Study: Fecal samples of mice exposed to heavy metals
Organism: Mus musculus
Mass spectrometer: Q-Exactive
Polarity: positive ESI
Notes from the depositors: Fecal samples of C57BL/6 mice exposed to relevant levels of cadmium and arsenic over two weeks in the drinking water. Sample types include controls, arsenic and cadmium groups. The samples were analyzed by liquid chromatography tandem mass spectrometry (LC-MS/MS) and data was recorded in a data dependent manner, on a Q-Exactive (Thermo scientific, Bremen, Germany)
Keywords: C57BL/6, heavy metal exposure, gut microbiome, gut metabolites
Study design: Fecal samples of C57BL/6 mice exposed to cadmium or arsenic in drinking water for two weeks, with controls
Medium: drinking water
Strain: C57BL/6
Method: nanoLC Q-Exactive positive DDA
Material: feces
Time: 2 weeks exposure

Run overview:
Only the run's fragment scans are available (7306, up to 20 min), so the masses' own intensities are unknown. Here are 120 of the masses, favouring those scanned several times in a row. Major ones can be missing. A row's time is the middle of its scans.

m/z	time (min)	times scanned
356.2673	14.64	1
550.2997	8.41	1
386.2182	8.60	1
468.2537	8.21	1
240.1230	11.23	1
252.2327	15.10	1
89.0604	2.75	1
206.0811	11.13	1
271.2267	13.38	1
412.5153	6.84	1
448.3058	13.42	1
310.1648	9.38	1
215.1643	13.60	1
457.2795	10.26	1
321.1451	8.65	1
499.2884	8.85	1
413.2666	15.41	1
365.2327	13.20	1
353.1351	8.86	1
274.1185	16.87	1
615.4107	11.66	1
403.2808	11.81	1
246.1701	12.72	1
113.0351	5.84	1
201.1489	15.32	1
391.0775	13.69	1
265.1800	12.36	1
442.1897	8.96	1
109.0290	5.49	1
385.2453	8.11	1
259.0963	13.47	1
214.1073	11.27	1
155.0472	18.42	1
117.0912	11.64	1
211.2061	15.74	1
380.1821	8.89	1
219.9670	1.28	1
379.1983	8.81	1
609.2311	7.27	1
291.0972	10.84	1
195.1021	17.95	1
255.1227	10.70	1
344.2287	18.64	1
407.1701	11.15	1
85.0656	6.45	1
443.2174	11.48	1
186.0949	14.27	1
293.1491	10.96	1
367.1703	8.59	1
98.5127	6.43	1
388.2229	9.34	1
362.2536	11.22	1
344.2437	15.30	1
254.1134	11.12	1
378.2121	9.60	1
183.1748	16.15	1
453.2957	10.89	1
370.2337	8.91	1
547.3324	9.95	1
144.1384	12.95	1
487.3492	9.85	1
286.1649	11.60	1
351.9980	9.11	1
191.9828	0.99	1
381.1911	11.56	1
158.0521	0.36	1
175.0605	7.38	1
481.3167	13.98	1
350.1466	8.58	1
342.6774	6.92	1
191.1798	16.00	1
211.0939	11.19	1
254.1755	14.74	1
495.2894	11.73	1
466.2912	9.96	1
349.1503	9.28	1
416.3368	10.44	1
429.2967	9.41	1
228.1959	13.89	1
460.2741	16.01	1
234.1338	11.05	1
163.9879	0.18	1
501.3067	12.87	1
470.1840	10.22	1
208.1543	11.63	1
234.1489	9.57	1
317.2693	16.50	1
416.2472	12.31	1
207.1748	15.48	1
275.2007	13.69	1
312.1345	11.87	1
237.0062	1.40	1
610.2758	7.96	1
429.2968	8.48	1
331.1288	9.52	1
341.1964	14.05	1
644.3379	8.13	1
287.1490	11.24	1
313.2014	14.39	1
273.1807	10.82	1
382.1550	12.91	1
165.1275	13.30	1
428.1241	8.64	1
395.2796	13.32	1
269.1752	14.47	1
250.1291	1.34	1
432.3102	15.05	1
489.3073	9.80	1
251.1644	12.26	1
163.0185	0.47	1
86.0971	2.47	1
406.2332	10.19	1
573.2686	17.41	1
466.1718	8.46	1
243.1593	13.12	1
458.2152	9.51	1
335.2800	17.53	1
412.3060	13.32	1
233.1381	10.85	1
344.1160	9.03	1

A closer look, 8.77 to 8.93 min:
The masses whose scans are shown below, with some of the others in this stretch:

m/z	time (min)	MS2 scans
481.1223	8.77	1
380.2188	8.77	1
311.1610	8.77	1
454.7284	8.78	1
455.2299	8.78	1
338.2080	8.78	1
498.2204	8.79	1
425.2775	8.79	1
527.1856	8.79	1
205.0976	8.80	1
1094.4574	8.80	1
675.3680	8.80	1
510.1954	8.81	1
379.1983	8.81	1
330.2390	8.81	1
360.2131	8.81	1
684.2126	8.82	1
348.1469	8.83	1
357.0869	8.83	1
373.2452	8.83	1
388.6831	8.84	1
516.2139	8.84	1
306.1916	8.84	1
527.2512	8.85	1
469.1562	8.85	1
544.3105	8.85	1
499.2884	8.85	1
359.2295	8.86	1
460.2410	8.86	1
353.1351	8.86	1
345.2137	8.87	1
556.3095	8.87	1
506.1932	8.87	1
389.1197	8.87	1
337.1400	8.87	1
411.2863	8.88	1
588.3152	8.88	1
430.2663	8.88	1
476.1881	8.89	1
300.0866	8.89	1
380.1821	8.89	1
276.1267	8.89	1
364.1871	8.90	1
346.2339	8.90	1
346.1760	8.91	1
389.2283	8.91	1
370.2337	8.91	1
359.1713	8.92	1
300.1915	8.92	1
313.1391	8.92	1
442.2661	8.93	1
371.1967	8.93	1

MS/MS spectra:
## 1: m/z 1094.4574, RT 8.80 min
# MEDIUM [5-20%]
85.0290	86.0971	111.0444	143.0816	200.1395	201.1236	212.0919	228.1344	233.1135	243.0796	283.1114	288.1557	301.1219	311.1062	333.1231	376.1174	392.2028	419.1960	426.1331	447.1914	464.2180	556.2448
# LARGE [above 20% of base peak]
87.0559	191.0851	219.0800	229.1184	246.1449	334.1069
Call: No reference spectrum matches. No confident formula. Fragments with one fitting formula: 143.0816 C6H11N2O2+, 87.0559 C3H7N2O+, 86.0971 C5H12N+, 85.0290 C4H5O2+.

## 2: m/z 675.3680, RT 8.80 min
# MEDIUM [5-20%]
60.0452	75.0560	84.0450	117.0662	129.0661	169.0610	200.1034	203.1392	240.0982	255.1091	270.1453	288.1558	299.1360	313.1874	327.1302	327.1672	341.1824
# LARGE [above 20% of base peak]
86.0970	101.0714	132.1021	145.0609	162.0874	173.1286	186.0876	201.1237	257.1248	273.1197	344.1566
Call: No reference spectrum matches. No confident formula. Fragments with one fitting formula: 169.0610 C7H9N2O3+, 145.0609 C5H9N2O3+, 129.0661 C5H9N2O2+, 117.0662 C4H9N2O2+, 101.0714 C4H9N2O+, 86.0970 C5H12N+, 84.0450 C4H6NO+, 75.0560 C2H7N2O+, 60.0452 C2H6NO+. Often a marker: 86.0970 (leucine or isoleucine immonium), 84.0450 (glutamate or glutamine fragment); isomers are possible.

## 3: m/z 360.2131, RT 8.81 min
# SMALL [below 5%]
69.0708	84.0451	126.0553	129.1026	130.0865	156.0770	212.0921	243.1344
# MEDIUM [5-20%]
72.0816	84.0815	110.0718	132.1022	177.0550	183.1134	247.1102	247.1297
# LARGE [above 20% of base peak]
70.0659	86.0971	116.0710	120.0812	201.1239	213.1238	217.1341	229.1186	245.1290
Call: Ion C16H30N3O6+, likely [M+H]+ of C16H29N3O6; structure open.
Peaks: 247.1297 C10H19N2O5+; 247.1102 C13H15N2O3+; 245.1290 C14H17N2O2+; 229.1186 C10H17N2O4+; 217.1341 C13H17N2O+; 213.1238 C10H17N2O3+; 201.1239 C9H17N2O3+; 183.1134 C9H15N2O2+; 177.0550 C10H9O3+; 132.1022 C6H14NO2+; 130.0865 C6H12NO2+; 120.0812 C8H10N+; 116.0710 C5H10NO2+; 110.0718 C5H8N3+; 86.0971 C5H12N+; 84.0815 C5H10N+; 72.0816 C4H10N+; 70.0659 C4H8N+

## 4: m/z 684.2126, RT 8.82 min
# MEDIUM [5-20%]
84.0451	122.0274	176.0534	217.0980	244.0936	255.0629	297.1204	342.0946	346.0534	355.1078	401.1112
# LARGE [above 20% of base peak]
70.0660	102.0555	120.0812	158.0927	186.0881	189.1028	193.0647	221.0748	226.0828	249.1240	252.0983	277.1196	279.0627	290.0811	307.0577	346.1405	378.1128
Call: Ion C27H38N7O10S2+, likely [M+H]+ of C27H37N7O10S2; structure open.
Peaks: 252.0983 C11H14N3O4+; 249.1240 C13H17N2O3+; 226.0828 C9H12N3O4+; 221.0748 C11H13N2OS+; 217.0980 C12H13N2O2+; 189.1028 C11H13N2O+; 186.0881 C7H12N3O3+; 158.0927 C6H12N3O2+; 122.0274 C3H8NO2S+; 120.0812 C8H10N+; 102.0555 C4H8NO2+; 84.0451 C4H6NO+; 70.0660 C4H8N+
Ranked candidates for C27H37N7O10S2 [M+H]+: CC1NC(=O)C(CC(N)=O)NC(=O)C(CCC(=O)O)NC(=O)C(Cc2ccccc2)NC(=O)C(N)CSSCC(C(=O)O)NC1=O (in silico) 13%; other 87%

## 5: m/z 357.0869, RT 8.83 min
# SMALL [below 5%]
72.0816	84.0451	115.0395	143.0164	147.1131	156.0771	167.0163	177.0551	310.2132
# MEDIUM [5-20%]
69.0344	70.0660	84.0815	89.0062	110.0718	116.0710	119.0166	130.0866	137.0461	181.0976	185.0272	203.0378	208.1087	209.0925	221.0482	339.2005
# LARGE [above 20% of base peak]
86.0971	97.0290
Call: Ion C13H17N4O6S+, likely [M+H]+ of C13H16N4O6S; structure open. Class: 5'-deoxyribonucleosides.
Peaks: 221.0482 C8H13O5S+; 209.0925 C10H13N2O3+; 208.1087 C10H14N3O2+; 203.0378 C8H11O4S+; 185.0272 C8H9O3S+; 181.0976 C9H13N2O2+; 177.0551 C10H9O3+; 143.0164 C6H7O2S+; 137.0461 C5H5N4O+; 130.0866 C6H12NO2+; 119.0166 C4H7O2S+; 116.0710 C5H10NO2+; 115.0395 C5H7O3+; 110.0718 C5H8N3+; 97.0290 C5H5O2+; 89.0062 C3H5OS+; 86.0971 C5H12N+; 84.0815 C5H10N+; 70.0660 C4H8N+; 69.0344 C4H5O+
Ranked candidates for C13H16N4O6S [M+H]+: O=C(O)CCSCC1OC(n2cnc3c(=O)[nH]cnc32)C(O)C1O (in silico) 19%; other 81%

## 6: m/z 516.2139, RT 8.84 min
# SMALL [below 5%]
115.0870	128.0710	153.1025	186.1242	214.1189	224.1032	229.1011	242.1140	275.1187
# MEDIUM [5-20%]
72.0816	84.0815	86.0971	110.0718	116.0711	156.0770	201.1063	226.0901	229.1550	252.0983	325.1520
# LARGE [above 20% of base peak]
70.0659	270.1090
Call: Ion C21H34N5O8S+, likely [M+H]+ of C21H33N5O8S; structure open. Class: Polypeptides.
Peaks: 325.1520 C14H21N4O5+; 270.1090 C11H16N3O5+; 252.0983 C11H14N3O4+; 242.1140 C10H16N3O4+; 229.1550 C11H21N2O3+; 226.0901 C11H16NO2S+; 224.1032 C10H14N3O3+; 201.1063 C9H17N2OS+; 156.0770 C6H10N3O2+; 153.1025 C8H13N2O+; 116.0711 C5H10NO2+; 115.0870 C5H11N2O+; 110.0718 C5H8N3+; 86.0971 C5H12N+; 84.0815 C5H10N+; 72.0816 C4H10N+; 70.0659 C4H8N+

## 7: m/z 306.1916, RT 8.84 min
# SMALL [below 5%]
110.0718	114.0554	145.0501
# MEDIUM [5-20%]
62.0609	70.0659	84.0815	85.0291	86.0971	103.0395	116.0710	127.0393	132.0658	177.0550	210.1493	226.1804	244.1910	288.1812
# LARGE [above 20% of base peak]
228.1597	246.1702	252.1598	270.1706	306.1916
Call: Ion C14H28NO6+, likely [M+H]+ of C14H27NO6; structure open.
Peaks: 306.1916 C14H28NO6+ precursor; 288.1812 C14H26NO5+; 270.1706 C14H24NO4+; 252.1598 C14H22NO3+; 246.1702 C12H24NO4+; 244.1910 C13H26NO3+; 228.1597 C12H22NO3+; 226.1804 C13H24NO2+; 210.1493 C12H20NO2+; 132.0658 C5H10NO3+; 127.0393 C6H7O3+; 116.0710 C5H10NO2+; 103.0395 C4H7O3+; 86.0971 C5H12N+; 85.0291 C4H5O2+; 84.0815 C5H10N+; 70.0659 C4H8N+; 62.0609 C2H8NO+

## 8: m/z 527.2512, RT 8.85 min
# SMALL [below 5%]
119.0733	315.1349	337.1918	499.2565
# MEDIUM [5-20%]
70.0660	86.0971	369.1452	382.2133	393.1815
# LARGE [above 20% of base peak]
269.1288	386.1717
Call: Ion C27H35N4O7+, likely [M+H]+ of C27H34N4O7; structure open. Class: Carboxylic acids and derivatives.
Peaks: 393.1815 C23H25N2O4+; 386.1717 C20H24N3O5+; 382.2133 C22H28N3O3+; 369.1452 C20H21N2O5+; 337.1918 C21H25N2O2+; 269.1288 C16H17N2O2+; 86.0971 C5H12N+; 70.0660 C4H8N+

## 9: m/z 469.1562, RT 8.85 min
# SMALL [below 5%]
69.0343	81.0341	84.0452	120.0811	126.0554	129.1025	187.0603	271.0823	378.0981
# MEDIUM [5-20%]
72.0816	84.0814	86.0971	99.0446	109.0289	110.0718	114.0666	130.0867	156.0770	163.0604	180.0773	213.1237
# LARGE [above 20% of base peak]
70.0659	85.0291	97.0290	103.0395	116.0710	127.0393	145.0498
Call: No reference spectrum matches. Candidate ion formulas, none certain: C19H25N4O10+, score 0.08. Losses from the precursor: C12H20O10 to 145.0498. Fragments with one fitting formula: 156.0770 C6H10N3O2+, 116.0710 C5H10NO2+, 103.0395 C4H7O3+, 99.0446 C5H7O2+, 97.0290 C5H5O2+, 86.0971 C5H12N+, 85.0291 C4H5O2+, 84.0814 C5H10N+, 72.0816 C4H10N+, 70.0659 C4H8N+. Often a marker: 70.0659 (proline immonium); isomers are possible.

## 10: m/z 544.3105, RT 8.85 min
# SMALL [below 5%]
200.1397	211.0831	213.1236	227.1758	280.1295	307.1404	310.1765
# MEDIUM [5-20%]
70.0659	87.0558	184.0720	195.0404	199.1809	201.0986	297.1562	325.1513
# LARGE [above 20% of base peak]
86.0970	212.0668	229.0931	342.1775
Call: Ion C23H42N7O8+, likely [M+H]+ of C23H41N7O8; structure open.
Peaks: 342.1775 C14H24N5O5+; 325.1513 C14H21N4O5+; 280.1295 C13H18N3O4+; 213.1236 C10H17N2O3+; 212.0668 C8H10N3O4+; 201.0986 C7H13N4O3+; 199.1809 C11H23N2O+; 195.0404 C8H7N2O4+; 184.0720 C7H10N3O3+; 87.0558 C3H7N2O+; 86.0970 C5H12N+; 70.0659 C4H8N+

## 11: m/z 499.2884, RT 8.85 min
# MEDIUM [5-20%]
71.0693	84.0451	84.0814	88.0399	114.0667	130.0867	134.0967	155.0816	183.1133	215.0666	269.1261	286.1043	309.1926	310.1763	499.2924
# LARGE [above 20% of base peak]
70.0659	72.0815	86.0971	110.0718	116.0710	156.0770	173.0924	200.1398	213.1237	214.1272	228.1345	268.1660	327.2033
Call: Ion C22H39N6O7+, likely [M+H]+ of C22H38N6O7; structure open.
Peaks: 499.2924 C22H39N6O7+ precursor; 327.2033 C15H27N4O4+; 286.1043 C11H16N3O6+; 269.1261 C11H17N4O4+; 268.1660 C13H22N3O3+; 228.1345 C10H18N3O3+; 215.0666 C8H11N2O5+; 213.1237 C10H17N2O3+; 200.1398 C9H18N3O2+; 183.1133 C9H15N2O2+; 173.0924 C7H13N2O3+; 156.0770 C6H10N3O2+; 155.0816 C7H11N2O2+; 134.0967 C9H12N+; 130.0867 C6H12NO2+; 116.0710 C5H10NO2+; 114.0667 C4H8N3O+; 110.0718 C5H8N3+; 88.0399 C3H6NO2+; 86.0971 C5H12N+; 84.0814 C5H10N+; 84.0451 C4H6NO+; 72.0815 C4H10N+; 70.0659 C4H8N+

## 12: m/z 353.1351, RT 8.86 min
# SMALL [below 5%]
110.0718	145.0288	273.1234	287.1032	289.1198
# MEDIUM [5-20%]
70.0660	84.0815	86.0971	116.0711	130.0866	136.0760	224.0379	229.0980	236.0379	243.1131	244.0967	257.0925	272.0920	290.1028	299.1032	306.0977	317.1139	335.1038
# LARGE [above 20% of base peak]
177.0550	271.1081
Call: The ion is C16H21N2O7+.
Peaks: 317.1139 C16H17N2O5+; 306.0977 C15H16NO6+; 299.1032 C16H15N2O4+; 290.1028 C15H16NO5+; 272.0920 C15H14NO4+; 271.1081 C15H15N2O3+; 257.0925 C14H13N2O3+; 244.0967 C14H14NO3+; 243.1131 C14H15N2O2+; 229.0980 C13H13N2O2+; 177.0550 C10H9O3+; 136.0760 C8H10NO+; 130.0866 C6H12NO2+; 116.0711 C5H10NO2+; 86.0971 C5H12N+; 84.0815 C5H10N+; 70.0660 C4H8N+

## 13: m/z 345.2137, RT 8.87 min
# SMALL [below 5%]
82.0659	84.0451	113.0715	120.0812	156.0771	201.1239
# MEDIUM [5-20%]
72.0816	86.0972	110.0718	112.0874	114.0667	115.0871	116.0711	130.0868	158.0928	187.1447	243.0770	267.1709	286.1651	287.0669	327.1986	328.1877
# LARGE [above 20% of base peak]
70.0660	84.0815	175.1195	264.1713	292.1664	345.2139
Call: Ion C15H29N4O5+, likely [M+H]+ of C15H28N4O5; structure open. Class: Carboxylic acids and derivatives.
Peaks: 345.2139 C15H29N4O5+ precursor; 328.1877 C15H26N3O5+; 292.1664 C15H22N3O3+; 286.1651 C14H24NO5+; 267.1709 C14H23N2O3+; 264.1713 C14H22N3O2+; 201.1239 C9H17N2O3+; 187.1447 C9H19N2O2+; 175.1195 C6H15N4O2+; 158.0928 C6H12N3O2+; 156.0771 C6H10N3O2+; 130.0868 C6H12NO2+; 120.0812 C8H10N+; 116.0711 C5H10NO2+; 115.0871 C5H11N2O+; 114.0667 C4H8N3O+; 113.0715 C5H9N2O+; 112.0874 C5H10N3+; 110.0718 C5H8N3+; 86.0972 C5H12N+; 84.0815 C5H10N+; 84.0451 C4H6NO+; 82.0659 C5H8N+; 72.0816 C4H10N+; 70.0660 C4H8N+
Ranked candidates for C15H28N4O5 [M+H]+: N=C(N)NCCCC(NC(=O)CCCCCCCC(=O)O)C(=O)O (in silico) 21%; other 79%

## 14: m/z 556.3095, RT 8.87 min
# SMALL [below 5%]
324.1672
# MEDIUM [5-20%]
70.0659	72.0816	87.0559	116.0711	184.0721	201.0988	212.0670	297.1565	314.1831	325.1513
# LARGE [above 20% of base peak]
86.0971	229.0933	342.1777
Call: Tentative composition C24H42N7O8+.
Peaks: 342.1777 C14H24N5O5+; 325.1513 C14H21N4O5+; 212.0670 C8H10N3O4+; 201.0988 C7H13N4O3+; 116.0711 C5H10NO2+; 87.0559 C3H7N2O+; 86.0971 C5H12N+; 72.0816 C4H10N+; 70.0659 C4H8N+
Ranked candidates for C24H41N7O8 [M+H]+: CC(C)CC(NC(=O)C(CC(N)=O)NC(=O)C(CC(N)=O)NC(=O)C(N)C(C)C)C(=O)N1CCCC1C(=O)O 17%; CCC(C)C(NC(=O)C(CC(N)=O)NC(=O)C(N)CC(N)=O)C(=O)N1CCCC1C(=O)NC(C(=O)O)C(C)C (in silico) 9%; other 74%

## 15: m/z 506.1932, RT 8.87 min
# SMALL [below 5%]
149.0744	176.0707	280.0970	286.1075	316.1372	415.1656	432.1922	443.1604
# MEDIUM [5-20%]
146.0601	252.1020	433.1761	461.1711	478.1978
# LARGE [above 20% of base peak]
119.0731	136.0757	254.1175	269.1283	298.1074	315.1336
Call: Ion C27H28N3O7+, likely [M+H]+ of C27H27N3O7; structure open. Class: Carboxylic acids and derivatives.
Peaks: 478.1978 C26H28N3O6+; 461.1711 C26H25N2O6+; 433.1761 C25H25N2O5+; 432.1922 C25H26N3O4+; 315.1336 C17H19N2O4+; 298.1074 C17H16NO4+; 269.1283 C16H17N2O2+; 254.1175 C16H16NO2+; 252.1020 C16H14NO2+; 176.0707 C10H10NO2+; 146.0601 C9H8NO+; 136.0757 C8H10NO+; 119.0731 C8H9N+•
Ranked candidates for C27H27N3O7 [M+H]+: NC1Cc2ccc(O)c(c2)Oc2ccc(cc2)CC(C(=O)O)NC(=O)C(Cc2ccc(O)cc2)NC1=O (in silico) 14%; NC1Cc2ccc(cc2)Oc2cc(ccc2O)CC(C(=O)O)N=C(O)C(Cc2ccc(O)cc2)N=C1O (in silico) 3%; other 83%

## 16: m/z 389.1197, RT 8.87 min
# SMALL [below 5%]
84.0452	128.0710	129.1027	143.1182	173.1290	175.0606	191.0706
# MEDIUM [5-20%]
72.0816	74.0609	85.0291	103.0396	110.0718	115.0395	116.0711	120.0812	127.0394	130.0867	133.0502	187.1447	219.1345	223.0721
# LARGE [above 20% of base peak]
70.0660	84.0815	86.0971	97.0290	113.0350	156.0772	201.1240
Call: Tentative composition C15H21N2O10+.
Peaks: 223.0721 C10H11N2O4+; 201.1240 C9H17N2O3+; 191.0706 C11H11O3+; 175.0606 C7H11O5+; 173.1290 C8H17N2O2+; 143.1182 C7H15N2O+; 133.0502 C5H9O4+; 130.0867 C6H12NO2+; 129.1027 C6H13N2O+; 128.0710 C6H10NO2+; 127.0394 C6H7O3+; 120.0812 C8H10N+; 116.0711 C5H10NO2+; 113.0350 C4H5N2O2+; 103.0396 C4H7O3+; 97.0290 C5H5O2+; 86.0971 C5H12N+; 85.0291 C4H5O2+; 84.0815 C5H10N+; 84.0452 C4H6NO+; 74.0609 C3H8NO+; 72.0816 C4H10N+; 70.0660 C4H8N+
Ranked candidates for C15H20N2O10 [M+H]+: CCOC(=O)OC1C(CO)OC(n2ccc(=O)[nH]c2=O)C1OC(=O)OCC 7%; O=c1ccn(C2OC(COC3OC(CO)C(O)C3O)C3OCOC32)c(=O)[nH]1 6%; O=C(O)CCOC1C(CO)OC(n2ccc(=O)[nH]c2=O)C1OCCC(=O)O 4%; other 83%

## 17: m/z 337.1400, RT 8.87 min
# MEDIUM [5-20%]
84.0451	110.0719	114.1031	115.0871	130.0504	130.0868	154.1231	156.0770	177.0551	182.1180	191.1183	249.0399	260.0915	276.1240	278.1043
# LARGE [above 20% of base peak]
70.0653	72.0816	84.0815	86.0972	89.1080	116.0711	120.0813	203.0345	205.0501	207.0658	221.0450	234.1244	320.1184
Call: Ion C16H21N2O6+, likely [M+H]+ of C16H20N2O6; structure open.
Peaks: 278.1043 C14H16NO5+; 276.1240 C15H18NO4+; 260.0915 C14H14NO4+; 249.0399 C12H9O6+; 221.0450 C11H9O5+; 207.0658 C11H11O4+; 205.0501 C11H9O4+; 203.0345 C11H7O4+; 191.1183 C11H15N2O+; 182.1180 C10H16NO2+; 177.0551 C10H9O3+; 154.1231 C9H16NO+; 130.0868 C6H12NO2+; 130.0504 C5H8NO3+; 120.0813 C8H10N+; 116.0711 C5H10NO2+; 115.0871 C5H11N2O+; 89.1080 C4H13N2+; 86.0972 C5H12N+; 84.0815 C5H10N+; 84.0451 C4H6NO+; 72.0816 C4H10N+; 70.0653 C4H8N+

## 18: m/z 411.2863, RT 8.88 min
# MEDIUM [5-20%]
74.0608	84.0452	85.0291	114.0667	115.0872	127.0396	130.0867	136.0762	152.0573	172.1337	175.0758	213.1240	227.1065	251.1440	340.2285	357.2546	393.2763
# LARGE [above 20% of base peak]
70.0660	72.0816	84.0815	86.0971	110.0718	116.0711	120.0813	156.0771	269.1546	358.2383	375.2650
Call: Ion C22H39N2O5+, likely [M+H]+ of C22H38N2O5; structure open.
Peaks: 393.2763 C22H37N2O4+; 375.2650 C22H35N2O3+; 358.2383 C22H32NO3+; 357.2546 C22H33N2O2+; 340.2285 C22H30NO2+; 213.1240 C10H17N2O3+; 175.0758 C11H11O2+; 172.1337 C9H18NO2+; 136.0762 C8H10NO+; 130.0867 C6H12NO2+; 127.0396 C6H7O3+; 120.0813 C8H10N+; 116.0711 C5H10NO2+; 115.0872 C5H11N2O+; 86.0971 C5H12N+; 85.0291 C4H5O2+; 84.0815 C5H10N+; 84.0452 C4H6NO+; 74.0608 C3H8NO+; 72.0816 C4H10N+; 70.0660 C4H8N+

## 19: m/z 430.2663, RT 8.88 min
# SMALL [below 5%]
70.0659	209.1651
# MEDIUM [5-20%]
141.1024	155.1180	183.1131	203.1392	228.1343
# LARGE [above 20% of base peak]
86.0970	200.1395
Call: Ion C19H36N5O6+, likely [M+H]+ of C19H35N5O6; structure open.
Peaks: 228.1343 C10H18N3O3+; 203.1392 C9H19N2O3+; 200.1395 C9H18N3O2+; 183.1131 C9H15N2O2+; 155.1180 C8H15N2O+; 141.1024 C7H13N2O+; 86.0970 C5H12N+

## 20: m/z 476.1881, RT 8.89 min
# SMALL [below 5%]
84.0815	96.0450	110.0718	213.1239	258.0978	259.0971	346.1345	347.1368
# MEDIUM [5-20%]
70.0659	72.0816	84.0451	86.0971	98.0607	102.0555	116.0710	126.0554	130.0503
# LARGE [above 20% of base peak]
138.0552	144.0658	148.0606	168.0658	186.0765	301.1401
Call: Level 3: C19H29N3O11 | [M+H]+ | (anNAM)-Ae or isomer | CC(=O)NC1C2OCC(O2)C(O)C1OC(C)C(=O)NC(C)C(=O)NC(CCC(=O)O)C(=O)O. Compound class: Organic acids and derivatives / Carboxylic acids and derivatives.
Peaks: 301.1401 C13H21N2O6+; 258.0978 C11H16NO6+; 186.0765 C8H12NO4+; 168.0658 C8H10NO3+; 148.0606 C5H10NO4+; 144.0658 C6H10NO3+; 138.0552 C7H8NO2+; 130.0503 C5H8NO3+; 126.0554 C6H8NO2+; 116.0710 C5H10NO2+; 102.0555 C4H8NO2+; 98.0607 C5H8NO+; 84.0815 C5H10N+

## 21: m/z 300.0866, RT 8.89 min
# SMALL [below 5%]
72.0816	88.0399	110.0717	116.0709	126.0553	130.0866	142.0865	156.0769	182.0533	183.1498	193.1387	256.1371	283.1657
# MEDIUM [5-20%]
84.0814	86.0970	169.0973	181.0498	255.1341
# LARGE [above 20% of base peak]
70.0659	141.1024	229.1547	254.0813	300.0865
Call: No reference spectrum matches. No confident formula. Losses from the precursor: CH2O2 to 254.0813. Fragments with one fitting formula: 116.0709 C5H10NO2+, 88.0399 C3H6NO2+, 86.0970 C5H12N+, 84.0814 C5H10N+, 70.0659 C4H8N+. Often a marker: 84.0814 (lysine or pipecolate immonium), 70.0659 (proline immonium); isomers are possible.

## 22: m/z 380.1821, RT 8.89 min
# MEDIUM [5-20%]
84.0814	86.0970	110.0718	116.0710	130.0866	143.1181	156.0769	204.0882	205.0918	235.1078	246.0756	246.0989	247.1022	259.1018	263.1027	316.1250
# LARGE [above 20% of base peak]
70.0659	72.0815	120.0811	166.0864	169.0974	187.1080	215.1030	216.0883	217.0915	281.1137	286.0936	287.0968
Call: Tentatively Val-Asp-Phe, CC(C)C(N)C(=O)NC(CC(=O)O)C(=O)NC(Cc1ccccc1)C(=O)O or a related isomer (C18H25N3O6, [M+H]+). Class: Polypeptides.
Peaks: 281.1137 C13H17N2O5+; 263.1027 C13H15N2O4+; 246.0989 C10H16NO6+; 235.1078 C12H15N2O3+; 216.0883 C9H14NO5+; 215.1030 C9H15N2O4+; 204.0882 C8H14NO5+; 187.1080 C8H15N2O3+; 169.0974 C8H13N2O2+; 166.0864 C9H12NO2+; 156.0769 C6H10N3O2+; 143.1181 C7H15N2O+; 130.0866 C6H12NO2+; 120.0811 C8H10N+; 116.0710 C5H10NO2+; 110.0718 C5H8N3+; 86.0970 C5H12N+; 84.0814 C5H10N+; 72.0815 C4H10N+; 70.0659 C4H8N+

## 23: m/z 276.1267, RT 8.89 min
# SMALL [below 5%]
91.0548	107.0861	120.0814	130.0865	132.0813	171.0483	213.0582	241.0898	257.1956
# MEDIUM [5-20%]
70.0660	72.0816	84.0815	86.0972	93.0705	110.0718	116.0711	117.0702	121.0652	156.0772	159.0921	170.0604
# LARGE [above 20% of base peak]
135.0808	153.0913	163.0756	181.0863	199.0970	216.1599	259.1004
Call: The ion is C12H22NO4S+.
Peaks: 259.1004 C12H19O4S+; 216.1599 C11H22NO3+; 213.0582 C10H13O3S+; 199.0970 C10H15O4+; 181.0863 C10H13O3+; 163.0756 C10H11O2+; 153.0913 C9H13O2+; 135.0808 C9H11O+; 121.0652 C8H9O+; 117.0702 C9H9+; 93.0705 C7H9+; 91.0548 C7H7+

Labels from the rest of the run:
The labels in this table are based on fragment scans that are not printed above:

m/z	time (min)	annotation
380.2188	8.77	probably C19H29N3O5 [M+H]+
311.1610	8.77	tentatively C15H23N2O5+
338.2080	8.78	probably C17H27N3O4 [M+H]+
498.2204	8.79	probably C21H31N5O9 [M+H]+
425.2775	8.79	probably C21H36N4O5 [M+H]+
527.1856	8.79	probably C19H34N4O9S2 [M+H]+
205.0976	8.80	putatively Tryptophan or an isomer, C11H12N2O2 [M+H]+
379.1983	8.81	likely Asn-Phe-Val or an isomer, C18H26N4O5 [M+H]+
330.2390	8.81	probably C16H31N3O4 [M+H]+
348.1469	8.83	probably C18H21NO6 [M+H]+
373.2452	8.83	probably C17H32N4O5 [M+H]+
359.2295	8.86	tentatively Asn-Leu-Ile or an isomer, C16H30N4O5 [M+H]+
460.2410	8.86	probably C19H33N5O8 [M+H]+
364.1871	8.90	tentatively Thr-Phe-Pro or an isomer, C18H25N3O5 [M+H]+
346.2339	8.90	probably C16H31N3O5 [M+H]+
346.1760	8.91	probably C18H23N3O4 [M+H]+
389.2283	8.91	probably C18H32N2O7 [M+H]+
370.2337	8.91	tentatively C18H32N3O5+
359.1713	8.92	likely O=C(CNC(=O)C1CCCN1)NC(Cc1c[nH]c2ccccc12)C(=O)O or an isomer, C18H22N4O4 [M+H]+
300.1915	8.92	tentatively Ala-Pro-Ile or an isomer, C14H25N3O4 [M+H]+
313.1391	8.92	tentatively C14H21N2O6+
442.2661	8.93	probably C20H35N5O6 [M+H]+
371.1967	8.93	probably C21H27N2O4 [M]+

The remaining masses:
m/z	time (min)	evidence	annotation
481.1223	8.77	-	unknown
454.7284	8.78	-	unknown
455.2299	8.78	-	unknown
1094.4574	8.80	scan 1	unknown
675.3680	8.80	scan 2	unknown
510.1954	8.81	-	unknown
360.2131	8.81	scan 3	probably C16H29N3O6 [M+H]+
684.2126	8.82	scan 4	probably C27H37N7O10S2 [M+H]+
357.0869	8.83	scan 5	probably C13H16N4O6S [M+H]+
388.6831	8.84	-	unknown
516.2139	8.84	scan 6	probably C21H33N5O8S [M+H]+
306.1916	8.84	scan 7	probably C14H27NO6 [M+H]+
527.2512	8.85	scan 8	probably C27H34N4O7 [M+H]+
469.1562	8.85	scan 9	unknown
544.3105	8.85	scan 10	probably C23H41N7O8 [M+H]+
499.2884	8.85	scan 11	probably C22H38N6O7 [M+H]+
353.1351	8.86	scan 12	C16H21N2O7+
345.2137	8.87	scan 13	probably C15H28N4O5 [M+H]+
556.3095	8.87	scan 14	tentatively C24H42N7O8+
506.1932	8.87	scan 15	probably C27H27N3O7 [M+H]+
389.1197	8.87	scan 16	tentatively C15H21N2O10+
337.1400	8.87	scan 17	probably C16H20N2O6 [M+H]+
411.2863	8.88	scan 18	probably C22H38N2O5 [M+H]+
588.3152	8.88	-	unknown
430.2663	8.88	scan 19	probably C19H35N5O6 [M+H]+
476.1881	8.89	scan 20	tentatively (anNAM)-Ae or an isomer, C19H29N3O11 [M+H]+
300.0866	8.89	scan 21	unknown
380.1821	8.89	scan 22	tentatively Val-Asp-Phe or an isomer, C18H25N3O6 [M+H]+
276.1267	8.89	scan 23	C12H22NO4S+